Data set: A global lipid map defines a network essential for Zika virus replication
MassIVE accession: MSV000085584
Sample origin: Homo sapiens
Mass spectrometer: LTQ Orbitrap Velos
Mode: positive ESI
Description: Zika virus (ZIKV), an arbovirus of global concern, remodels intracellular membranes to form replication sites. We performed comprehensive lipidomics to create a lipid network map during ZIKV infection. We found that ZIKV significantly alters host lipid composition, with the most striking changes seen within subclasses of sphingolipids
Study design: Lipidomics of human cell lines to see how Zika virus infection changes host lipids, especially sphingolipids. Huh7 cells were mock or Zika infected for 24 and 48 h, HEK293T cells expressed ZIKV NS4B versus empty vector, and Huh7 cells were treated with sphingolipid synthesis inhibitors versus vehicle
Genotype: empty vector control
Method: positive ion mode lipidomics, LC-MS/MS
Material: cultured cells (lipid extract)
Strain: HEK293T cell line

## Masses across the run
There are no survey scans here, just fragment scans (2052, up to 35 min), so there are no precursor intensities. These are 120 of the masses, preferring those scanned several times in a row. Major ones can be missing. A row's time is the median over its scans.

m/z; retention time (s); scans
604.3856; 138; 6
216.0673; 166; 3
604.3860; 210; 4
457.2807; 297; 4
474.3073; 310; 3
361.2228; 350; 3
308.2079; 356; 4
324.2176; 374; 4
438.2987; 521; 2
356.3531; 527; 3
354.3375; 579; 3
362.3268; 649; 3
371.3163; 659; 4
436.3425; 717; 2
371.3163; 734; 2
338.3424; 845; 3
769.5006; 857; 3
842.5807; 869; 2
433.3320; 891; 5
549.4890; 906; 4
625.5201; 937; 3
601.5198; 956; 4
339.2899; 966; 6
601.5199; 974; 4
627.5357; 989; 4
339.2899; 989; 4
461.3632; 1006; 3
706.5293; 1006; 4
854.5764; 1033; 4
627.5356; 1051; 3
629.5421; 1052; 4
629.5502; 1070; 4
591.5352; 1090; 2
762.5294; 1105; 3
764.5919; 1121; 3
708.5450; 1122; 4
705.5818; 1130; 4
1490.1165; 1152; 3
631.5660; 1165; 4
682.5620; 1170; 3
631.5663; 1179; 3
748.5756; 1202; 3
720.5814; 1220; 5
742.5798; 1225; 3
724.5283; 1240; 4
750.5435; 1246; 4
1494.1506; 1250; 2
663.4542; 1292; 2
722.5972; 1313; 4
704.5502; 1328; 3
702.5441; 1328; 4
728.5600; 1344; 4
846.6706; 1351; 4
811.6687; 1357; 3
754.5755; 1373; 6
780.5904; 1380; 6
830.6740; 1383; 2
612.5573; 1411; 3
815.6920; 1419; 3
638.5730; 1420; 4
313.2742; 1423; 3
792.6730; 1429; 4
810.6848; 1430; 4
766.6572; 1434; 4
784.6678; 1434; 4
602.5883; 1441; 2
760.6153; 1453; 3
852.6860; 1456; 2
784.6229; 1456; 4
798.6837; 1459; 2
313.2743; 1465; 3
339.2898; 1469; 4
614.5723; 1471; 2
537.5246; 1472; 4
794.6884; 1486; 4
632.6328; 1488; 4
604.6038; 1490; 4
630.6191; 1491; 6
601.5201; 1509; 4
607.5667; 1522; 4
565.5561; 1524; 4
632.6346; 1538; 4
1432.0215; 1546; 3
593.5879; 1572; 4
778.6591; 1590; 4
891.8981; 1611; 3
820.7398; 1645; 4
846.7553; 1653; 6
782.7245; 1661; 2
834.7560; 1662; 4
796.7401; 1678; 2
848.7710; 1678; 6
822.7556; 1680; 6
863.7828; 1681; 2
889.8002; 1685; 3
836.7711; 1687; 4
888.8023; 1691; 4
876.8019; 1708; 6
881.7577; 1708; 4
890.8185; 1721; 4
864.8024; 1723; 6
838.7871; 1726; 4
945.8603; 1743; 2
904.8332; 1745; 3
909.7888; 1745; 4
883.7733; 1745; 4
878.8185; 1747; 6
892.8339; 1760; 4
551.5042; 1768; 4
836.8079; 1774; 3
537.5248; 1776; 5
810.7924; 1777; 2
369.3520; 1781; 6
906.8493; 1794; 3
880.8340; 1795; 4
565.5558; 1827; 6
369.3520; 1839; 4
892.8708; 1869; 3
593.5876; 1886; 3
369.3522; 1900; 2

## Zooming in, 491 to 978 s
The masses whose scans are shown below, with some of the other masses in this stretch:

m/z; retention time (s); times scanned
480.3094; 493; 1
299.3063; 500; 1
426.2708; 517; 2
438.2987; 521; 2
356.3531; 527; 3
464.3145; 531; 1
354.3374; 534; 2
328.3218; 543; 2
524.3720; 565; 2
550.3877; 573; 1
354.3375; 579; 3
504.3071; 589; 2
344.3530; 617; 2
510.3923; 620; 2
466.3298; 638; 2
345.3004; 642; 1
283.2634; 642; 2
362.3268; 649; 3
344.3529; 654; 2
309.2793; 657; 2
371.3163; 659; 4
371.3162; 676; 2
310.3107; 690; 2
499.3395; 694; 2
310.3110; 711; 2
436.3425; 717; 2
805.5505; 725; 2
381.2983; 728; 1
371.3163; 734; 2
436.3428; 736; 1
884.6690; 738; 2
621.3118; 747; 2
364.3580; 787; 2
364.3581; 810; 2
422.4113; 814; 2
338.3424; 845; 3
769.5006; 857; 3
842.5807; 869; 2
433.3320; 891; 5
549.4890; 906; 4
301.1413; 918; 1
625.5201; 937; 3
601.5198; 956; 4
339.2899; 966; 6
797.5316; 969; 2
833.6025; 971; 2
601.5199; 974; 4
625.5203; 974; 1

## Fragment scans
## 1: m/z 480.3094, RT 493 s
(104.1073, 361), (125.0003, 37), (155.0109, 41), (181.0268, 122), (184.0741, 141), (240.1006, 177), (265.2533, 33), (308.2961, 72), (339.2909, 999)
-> Ion formula C23H47NO7P+; adduct and structure open. Confidence 1.00.
Fragment ions:
  104.1073: C5H14NO+
  155.0109: C3H8O5P+
  181.0268: C5H10O5P+
  184.0741: C5H15NO4P+
  240.1006: C8H19NO5P+
  308.2961: C20H38NO+
  339.2909: C21H39O3+

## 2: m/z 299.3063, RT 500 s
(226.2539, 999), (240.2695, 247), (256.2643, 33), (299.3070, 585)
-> Likely formula C18H38N2O ([M+H]+, ion C18H39N2O+). Confidence 0.94.
Fragment ions:
  226.2539: C15H32N+ loss of C3H7NO
  240.2695: C16H34N+ loss of C2H5NO
  299.3070: C18H39N2O+ (precursor)

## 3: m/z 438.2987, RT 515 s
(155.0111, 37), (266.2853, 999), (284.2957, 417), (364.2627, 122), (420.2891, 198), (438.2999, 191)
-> [M+H]+ of LPE O-16:1, C21H44NO6P; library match, given at the level the spectrum supports. Double-bond position and branching are not determined. Belongs to ether lysophosphatidylethanolamine.
Fragment ions:
  155.0111: C3H8O5P+
  266.2853: C18H36N+
  284.2957: C18H38NO+
  364.2627: C18H39NO4P+ loss of C3H6O2
  420.2891: C21H43NO5P+ loss of H2O
  438.2999: C21H45NO6P+ (precursor)

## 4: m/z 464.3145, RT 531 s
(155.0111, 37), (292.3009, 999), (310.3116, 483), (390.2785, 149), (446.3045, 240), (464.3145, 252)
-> [M+H]+ of LPE O-18:2, C23H46NO6P. Confidence 0.95.
Fragment ions:
  292.3009: C20H38N+
  310.3116: C20H40NO+
  390.2785: C20H41NO4P+ loss of C3H6O2
  446.3045: C23H45NO5P+ loss of H2O
  464.3145: C23H47NO6P+ (precursor)

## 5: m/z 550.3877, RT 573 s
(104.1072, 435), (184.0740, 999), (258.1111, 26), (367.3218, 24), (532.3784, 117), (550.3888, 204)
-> [M+H]+ of LPC 20:1, C28H56NO7P (rule-based lipid annotation). The chain is known only by its carbons and double bonds.
Fragment ions:
  104.1072: C5H14NO+
  184.0740: C5H15NO4P+
  532.3784: C28H55NO6P+ loss of H2O
  550.3888: C28H57NO7P+ (precursor)

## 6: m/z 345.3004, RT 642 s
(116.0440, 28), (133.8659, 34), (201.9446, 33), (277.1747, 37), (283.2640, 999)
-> Ion formula C20H41O4+; adduct and structure open. Confidence 0.97. Likely class: Fatty Acyls.
Fragment ions:
  283.2640: C18H35O2+ loss of C2H6O2
Structure candidates for C20H40O4 [M+H]+, most likely first:
  2-(2-hydroxyethoxy)ethyl hexadecanoate, CCCCCCCCCCCCCCCC(=O)OCCOCCO 0.33
  14-(1-hydroxyethoxy)-3,3,14-trimethylpentadecanoic acid, CC(O)OC(C)(C)CCCCCCCCCCC(C)(C)CC(=O)O 0.05
  something else 0.62

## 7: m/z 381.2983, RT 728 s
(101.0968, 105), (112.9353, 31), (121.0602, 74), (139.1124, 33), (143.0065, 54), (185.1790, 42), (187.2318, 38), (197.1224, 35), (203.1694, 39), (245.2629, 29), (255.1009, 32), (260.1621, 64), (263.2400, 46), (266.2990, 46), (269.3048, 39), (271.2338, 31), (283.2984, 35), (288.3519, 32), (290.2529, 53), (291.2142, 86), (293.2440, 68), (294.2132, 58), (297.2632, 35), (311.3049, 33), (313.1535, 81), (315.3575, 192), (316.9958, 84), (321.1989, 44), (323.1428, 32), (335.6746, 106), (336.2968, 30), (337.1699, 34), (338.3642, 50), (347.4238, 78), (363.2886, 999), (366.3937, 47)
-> Neutral losses: H2O to 363.2886. Low-mass fragments fit 101.0968 C6H13O+. Formula: undetermined. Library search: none.

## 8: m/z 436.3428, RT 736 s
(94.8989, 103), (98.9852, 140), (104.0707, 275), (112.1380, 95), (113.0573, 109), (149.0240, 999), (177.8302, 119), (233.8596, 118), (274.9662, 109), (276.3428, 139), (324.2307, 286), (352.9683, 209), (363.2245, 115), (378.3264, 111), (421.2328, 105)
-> Ion formula C26H46NO4+; adduct and structure open. Confidence 0.90. Likely class: Benzene and substituted derivatives.
Fragment ions:
  149.0240: C8H5O3+
  324.2307: C19H32O4+•

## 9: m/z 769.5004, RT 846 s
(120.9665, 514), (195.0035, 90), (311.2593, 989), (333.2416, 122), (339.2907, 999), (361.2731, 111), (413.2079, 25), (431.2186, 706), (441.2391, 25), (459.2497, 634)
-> Tentative composition C40H75NaO10P+. Confidence 0.69. Likely class: Glycerophospholipids.
Fragment ions:
  195.0035: C3H9NaO6P+
  311.2593: C19H35O3+
  333.2416: C19H34NaO3+
  339.2907: C21H39O3+
  361.2731: C21H38NaO3+
  431.2186: C19H37NaO7P+
  459.2497: C21H41NaO7P+

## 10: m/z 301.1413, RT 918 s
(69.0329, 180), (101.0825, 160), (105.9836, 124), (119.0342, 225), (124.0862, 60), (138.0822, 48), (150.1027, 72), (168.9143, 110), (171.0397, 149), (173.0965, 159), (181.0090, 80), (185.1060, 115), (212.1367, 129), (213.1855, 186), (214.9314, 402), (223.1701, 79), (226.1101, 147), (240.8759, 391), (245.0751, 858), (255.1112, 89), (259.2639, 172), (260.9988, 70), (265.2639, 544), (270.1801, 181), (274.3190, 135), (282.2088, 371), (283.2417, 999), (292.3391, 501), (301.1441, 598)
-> Tentative composition C16H22NaO4+.

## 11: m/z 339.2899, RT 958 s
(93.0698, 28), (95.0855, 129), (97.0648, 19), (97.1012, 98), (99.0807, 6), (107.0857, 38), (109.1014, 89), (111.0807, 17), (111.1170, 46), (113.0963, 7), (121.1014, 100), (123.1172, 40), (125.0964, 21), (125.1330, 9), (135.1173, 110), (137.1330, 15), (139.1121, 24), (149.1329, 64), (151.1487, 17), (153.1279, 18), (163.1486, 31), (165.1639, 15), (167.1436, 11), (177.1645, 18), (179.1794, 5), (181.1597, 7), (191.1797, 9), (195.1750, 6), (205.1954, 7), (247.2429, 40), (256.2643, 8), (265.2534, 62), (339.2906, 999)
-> Ion formula C21H39O3+; adduct and structure open. Confidence 1.00.
Fragment ions:
  93.0698: C7H9+
  95.0855: C7H11+
  97.0648: C6H9O+
  97.1012: C7H13+
  99.0807: C6H11O+
  107.0857: C8H11+
  109.1014: C8H13+
  111.0807: C7H11O+
  111.1170: C8H15+
  113.0963: C7H13O+
  121.1014: C9H13+
  123.1172: C9H15+
  125.0964: C8H13O+
  125.1330: C9H17+
  135.1173: C10H15+
  137.1330: C10H17+
  139.1121: C9H15O+
  149.1329: C11H17+
  151.1487: C11H19+
  153.1279: C10H17O+
  163.1486: C12H19+
  165.1639: C12H21+
  167.1436: C11H19O+
  177.1645: C13H21+
  179.1794: C13H23+
  181.1597: C12H21O+
  191.1797: C14H23+
  195.1750: C13H23O+
  205.1954: C15H25+
  247.2429: C18H31+ loss of C3H8O3
  265.2534: C18H33O+ loss of C3H6O2
  339.2906: C21H39O3+ (precursor)

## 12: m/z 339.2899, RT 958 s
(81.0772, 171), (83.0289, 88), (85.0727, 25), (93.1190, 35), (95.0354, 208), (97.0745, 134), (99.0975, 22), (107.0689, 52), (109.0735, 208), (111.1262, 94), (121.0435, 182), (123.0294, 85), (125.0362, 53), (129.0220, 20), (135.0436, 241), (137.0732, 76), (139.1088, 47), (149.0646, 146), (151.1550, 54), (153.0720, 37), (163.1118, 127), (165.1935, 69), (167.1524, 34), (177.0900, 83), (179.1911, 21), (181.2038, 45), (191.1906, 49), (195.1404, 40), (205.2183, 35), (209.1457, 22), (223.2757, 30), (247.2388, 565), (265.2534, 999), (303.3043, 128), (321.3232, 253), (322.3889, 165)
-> Likely formula C21H38O3 ([M+H]+, ion C21H39O3+). Much of the strong signal is not assigned to this ion.

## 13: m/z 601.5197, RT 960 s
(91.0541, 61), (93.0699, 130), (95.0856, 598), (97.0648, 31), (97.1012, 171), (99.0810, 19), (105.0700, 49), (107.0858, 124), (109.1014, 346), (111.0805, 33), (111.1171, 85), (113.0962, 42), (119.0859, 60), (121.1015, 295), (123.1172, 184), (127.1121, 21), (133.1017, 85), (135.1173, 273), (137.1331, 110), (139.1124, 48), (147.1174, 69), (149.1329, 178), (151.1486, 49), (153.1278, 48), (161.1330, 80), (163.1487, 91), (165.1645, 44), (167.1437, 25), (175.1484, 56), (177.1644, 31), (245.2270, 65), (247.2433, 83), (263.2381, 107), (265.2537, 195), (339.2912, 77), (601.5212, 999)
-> Likely formula C39H70O5 ([M+H-H2O]+, ion C39H69O4+). Confidence 0.84.
Fragment ions:
  91.0541: C7H7+
  93.0699: C7H9+
  95.0856: C7H11+
  97.0648: C6H9O+
  97.1012: C7H13+
  105.0700: C8H9+
  107.0858: C8H11+
  109.1014: C8H13+
  111.0805: C7H11O+
  111.1171: C8H15+
  113.0962: C7H13O+
  119.0859: C9H11+
  121.1015: C9H13+
  123.1172: C9H15+
  133.1017: C10H13+
  135.1173: C10H15+
  137.1331: C10H17+
  139.1124: C9H15O+
  147.1174: C11H15+
  149.1329: C11H17+
  151.1486: C11H19+
  153.1278: C10H17O+
  161.1330: C12H17+
  163.1487: C12H19+
  165.1645: C12H21+
  167.1437: C11H19O+
  175.1484: C13H19+
  177.1644: C13H21+
  245.2270: C18H29+
  247.2433: C18H31+
  263.2381: C18H31O+
  265.2537: C18H33O+
  339.2912: C21H39O3+
  601.5212: C39H69O4+ (precursor)

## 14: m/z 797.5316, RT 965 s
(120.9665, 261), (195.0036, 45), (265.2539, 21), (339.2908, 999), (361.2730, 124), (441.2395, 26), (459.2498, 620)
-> Tentative composition C42H79NaO10P+.
Fragment ions:
  195.0036: C3H9NaO6P+
  339.2908: C21H39O3+
  361.2730: C21H38NaO3+
  459.2498: C21H41NaO7P+

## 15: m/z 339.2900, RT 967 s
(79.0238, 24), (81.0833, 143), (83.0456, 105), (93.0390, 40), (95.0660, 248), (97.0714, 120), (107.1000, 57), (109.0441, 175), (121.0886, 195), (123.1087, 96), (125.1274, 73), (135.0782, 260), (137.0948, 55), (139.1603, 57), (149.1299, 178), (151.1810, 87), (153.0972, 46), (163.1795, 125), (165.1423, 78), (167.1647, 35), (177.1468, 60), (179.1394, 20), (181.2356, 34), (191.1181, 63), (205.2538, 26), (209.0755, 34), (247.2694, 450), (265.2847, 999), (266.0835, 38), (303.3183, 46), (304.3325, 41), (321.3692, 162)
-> Tentative composition C21H39O3+. This scan alone may not settle the call. Much of the strong signal is not assigned to this ion.

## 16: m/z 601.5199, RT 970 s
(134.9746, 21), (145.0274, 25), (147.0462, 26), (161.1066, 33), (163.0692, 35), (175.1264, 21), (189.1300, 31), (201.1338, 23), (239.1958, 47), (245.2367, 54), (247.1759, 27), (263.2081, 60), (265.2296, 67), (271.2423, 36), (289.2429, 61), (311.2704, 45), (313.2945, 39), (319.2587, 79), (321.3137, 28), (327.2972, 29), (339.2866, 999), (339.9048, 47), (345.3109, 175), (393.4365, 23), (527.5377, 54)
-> Tentative composition C39H69O4+.

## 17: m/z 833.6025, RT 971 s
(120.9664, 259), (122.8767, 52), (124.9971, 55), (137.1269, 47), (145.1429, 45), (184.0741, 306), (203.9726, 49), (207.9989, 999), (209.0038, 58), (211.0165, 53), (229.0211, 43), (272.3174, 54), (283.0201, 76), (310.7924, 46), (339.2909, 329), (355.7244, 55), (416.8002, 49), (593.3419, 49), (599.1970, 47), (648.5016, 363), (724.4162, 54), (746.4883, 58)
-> Tentative composition C44H86N2O10P+. Confidence 0.58.
Fragment ions:
  184.0741: C5H15NO4P+
  211.0165: C9H8O4P+
  339.2909: C21H39O3+

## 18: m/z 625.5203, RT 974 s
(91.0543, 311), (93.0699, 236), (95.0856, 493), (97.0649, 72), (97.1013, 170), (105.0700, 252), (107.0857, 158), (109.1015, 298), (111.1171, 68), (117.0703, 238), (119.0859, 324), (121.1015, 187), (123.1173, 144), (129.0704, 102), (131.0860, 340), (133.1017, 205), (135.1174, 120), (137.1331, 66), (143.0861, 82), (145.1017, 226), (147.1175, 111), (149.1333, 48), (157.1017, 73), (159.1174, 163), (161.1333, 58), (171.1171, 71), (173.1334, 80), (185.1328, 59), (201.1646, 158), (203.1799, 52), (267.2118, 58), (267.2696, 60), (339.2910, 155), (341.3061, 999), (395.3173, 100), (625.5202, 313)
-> Tentative composition C41H69O4+.
Fragment ions:
  91.0543: C7H7+
  93.0699: C7H9+
  95.0856: C7H11+
  97.0649: C6H9O+
  97.1013: C7H13+
  105.0700: C8H9+
  107.0857: C8H11+
  109.1015: C8H13+
  111.1171: C8H15+
  117.0703: C9H9+
  119.0859: C9H11+
  121.1015: C9H13+
  123.1173: C9H15+
  129.0704: C10H9+
  131.0860: C10H11+
  133.1017: C10H13+
  135.1174: C10H15+
  137.1331: C10H17+
  143.0861: C11H11+
  145.1017: C11H13+
  147.1175: C11H15+
  149.1333: C11H17+
  157.1017: C12H13+
  159.1174: C12H15+
  161.1333: C12H17+
  171.1171: C13H15+
  173.1334: C13H17+
  185.1328: C14H17+
  201.1646: C15H21+
  203.1799: C15H23+
  267.2118: C20H27+
  267.2696: C18H35O+
  339.2910: C21H39O3+
  341.3061: C21H41O3+
  395.3173: C24H43O4+
  625.5202: C41H69O4+ (precursor)

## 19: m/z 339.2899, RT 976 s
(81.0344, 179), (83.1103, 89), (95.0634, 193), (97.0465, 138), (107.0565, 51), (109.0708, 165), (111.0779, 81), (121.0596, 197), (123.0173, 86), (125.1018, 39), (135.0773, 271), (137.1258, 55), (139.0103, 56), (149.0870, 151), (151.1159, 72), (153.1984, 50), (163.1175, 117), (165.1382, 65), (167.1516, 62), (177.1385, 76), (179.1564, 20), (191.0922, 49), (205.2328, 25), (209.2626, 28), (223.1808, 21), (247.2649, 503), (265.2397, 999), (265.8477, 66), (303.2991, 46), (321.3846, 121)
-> Ion formula C21H39O3+; adduct and structure open. This scan alone may not settle the call. Much of the strong signal is not assigned to this ion.

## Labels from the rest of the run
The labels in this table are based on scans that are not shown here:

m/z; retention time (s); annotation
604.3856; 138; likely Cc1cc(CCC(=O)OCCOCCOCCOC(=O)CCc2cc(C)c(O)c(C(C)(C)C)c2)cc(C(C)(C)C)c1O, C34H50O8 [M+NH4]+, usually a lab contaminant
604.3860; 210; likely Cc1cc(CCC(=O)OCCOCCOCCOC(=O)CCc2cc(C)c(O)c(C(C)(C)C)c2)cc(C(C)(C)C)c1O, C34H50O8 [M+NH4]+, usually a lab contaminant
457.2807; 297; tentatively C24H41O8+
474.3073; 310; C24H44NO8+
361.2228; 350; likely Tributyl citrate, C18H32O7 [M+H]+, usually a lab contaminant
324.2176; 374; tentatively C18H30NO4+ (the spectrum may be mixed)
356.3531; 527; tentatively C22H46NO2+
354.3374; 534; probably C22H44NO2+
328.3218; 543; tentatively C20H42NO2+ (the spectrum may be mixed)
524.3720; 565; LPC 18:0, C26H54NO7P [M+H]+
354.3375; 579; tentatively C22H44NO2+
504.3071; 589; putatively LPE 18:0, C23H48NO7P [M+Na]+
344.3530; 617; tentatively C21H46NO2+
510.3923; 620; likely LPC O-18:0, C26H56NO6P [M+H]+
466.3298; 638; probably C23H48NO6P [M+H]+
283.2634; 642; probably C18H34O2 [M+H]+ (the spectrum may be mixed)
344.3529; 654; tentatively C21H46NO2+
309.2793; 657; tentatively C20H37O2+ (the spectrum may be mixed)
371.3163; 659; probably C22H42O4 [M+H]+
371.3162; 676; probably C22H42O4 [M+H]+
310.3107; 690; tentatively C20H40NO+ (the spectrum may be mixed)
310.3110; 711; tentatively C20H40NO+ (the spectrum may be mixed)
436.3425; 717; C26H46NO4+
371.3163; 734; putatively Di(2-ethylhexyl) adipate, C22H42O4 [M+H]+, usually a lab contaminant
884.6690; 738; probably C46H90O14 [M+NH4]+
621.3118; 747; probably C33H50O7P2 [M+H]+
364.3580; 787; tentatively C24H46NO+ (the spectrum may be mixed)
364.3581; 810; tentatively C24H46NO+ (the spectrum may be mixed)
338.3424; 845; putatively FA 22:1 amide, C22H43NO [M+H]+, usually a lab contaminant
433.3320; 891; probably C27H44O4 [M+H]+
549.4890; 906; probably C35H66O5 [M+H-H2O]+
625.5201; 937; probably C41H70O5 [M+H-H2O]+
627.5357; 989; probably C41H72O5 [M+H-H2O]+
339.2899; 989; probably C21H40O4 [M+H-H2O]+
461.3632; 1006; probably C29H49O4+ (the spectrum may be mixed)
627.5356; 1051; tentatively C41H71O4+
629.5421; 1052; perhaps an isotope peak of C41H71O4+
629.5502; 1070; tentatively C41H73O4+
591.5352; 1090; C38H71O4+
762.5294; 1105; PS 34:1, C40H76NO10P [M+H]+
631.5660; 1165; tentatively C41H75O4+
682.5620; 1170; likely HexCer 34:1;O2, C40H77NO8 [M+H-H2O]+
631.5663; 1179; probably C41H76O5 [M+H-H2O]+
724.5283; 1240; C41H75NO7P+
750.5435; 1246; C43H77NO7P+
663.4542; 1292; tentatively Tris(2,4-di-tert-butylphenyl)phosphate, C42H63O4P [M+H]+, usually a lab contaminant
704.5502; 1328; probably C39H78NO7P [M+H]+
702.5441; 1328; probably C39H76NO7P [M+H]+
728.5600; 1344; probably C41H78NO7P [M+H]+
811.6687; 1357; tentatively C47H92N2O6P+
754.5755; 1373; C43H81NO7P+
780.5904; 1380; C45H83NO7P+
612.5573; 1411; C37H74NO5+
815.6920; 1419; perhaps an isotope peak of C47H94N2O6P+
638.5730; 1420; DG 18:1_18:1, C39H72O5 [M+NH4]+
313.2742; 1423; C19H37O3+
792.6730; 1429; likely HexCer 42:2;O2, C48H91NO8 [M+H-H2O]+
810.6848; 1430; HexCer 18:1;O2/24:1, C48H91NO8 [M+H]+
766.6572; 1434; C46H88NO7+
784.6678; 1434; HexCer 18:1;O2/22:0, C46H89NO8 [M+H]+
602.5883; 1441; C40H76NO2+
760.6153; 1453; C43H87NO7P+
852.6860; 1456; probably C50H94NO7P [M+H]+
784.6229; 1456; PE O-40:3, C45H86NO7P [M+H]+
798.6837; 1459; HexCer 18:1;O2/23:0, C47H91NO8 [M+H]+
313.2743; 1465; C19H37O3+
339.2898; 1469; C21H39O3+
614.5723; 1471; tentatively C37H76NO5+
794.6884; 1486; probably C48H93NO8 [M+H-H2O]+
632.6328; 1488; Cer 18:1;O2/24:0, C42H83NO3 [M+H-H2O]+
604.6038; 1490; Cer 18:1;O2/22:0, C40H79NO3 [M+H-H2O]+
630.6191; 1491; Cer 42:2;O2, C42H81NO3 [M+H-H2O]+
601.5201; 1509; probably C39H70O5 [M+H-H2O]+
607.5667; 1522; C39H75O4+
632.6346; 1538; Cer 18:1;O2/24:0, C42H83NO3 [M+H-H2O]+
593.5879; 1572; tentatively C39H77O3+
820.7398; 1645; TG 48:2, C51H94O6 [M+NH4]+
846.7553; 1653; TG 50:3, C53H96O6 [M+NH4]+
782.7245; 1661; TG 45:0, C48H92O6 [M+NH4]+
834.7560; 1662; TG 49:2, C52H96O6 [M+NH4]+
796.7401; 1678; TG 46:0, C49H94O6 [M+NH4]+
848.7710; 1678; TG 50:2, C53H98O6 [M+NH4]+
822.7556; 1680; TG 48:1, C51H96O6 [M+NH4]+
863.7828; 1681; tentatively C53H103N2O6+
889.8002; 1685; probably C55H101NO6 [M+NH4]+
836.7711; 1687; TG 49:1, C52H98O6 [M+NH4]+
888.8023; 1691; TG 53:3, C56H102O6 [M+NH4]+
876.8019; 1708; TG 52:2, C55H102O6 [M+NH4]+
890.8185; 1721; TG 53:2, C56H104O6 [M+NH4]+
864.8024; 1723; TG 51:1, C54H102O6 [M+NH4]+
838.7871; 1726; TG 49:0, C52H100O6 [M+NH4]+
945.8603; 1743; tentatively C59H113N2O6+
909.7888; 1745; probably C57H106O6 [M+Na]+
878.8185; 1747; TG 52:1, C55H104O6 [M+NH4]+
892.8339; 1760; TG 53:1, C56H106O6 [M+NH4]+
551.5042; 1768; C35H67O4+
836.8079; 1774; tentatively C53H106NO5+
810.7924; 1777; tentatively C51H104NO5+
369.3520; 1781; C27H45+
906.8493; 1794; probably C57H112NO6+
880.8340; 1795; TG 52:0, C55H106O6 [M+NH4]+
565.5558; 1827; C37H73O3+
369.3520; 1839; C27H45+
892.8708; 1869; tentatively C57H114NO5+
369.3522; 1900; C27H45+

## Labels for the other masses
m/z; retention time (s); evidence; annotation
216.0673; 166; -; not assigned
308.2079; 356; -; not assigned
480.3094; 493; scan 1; C23H47NO7P+
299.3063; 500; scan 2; probably C18H38N2O [M+H]+
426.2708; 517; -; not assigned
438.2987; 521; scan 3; putatively LPE O-16:1, C21H44NO6P [M+H]+
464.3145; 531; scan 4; LPE O-18:2, C23H46NO6P [M+H]+
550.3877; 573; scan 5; LPC 20:1, C28H56NO7P [M+H]+
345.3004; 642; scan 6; C20H41O4+
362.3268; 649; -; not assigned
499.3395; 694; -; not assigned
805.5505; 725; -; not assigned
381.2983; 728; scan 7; not assigned
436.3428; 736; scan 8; C26H46NO4+
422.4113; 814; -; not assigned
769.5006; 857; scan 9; tentatively C40H75NaO10P+
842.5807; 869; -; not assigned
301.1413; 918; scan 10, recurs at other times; tentatively C16H22NaO4+ (perhaps background, or a peak's tail)
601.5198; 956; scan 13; probably C39H70O5 [M+H-H2O]+
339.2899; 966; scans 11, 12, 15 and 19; probably C21H38O3 [M+H]+ (the spectrum may be mixed)
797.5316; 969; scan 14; tentatively C42H79NaO10P+
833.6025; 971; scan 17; tentatively C44H86N2O10P+
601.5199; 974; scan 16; tentatively C39H69O4+
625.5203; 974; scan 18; tentatively C41H69O4+
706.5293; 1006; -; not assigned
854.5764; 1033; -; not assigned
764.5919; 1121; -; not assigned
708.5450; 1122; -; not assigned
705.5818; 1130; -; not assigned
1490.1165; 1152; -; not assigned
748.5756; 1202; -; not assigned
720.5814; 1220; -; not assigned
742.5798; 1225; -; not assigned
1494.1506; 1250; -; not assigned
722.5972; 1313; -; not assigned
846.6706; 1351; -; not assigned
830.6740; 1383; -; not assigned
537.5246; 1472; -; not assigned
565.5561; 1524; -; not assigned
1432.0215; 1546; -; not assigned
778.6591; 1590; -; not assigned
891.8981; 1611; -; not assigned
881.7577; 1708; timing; probably [M+Na]+ of the molecule that gives 876.8019 (TG 52:2)
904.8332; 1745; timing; probably [M+NH4]+ of the molecule that gives 909.7888 (C57H106O6)
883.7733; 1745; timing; probably [M+Na]+ of the molecule that gives 878.8185 (TG 52:1)
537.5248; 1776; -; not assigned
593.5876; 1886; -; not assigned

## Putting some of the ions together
- At 1708 s, 2 masses probably come from one molecule, TG 52:2 (C55H102O6): 876.8019 [M+NH4]+ and 881.7577 [M+Na]+.
- At 1745 s, 2 masses probably come from one molecule, C57H106O6: 909.7888 [M+Na]+ and 904.8332 [M+NH4]+.
- At 1747 s, 2 masses probably come from one molecule, TG 52:1 (C55H104O6): 878.8185 [M+NH4]+ and 883.7733 [M+Na]+.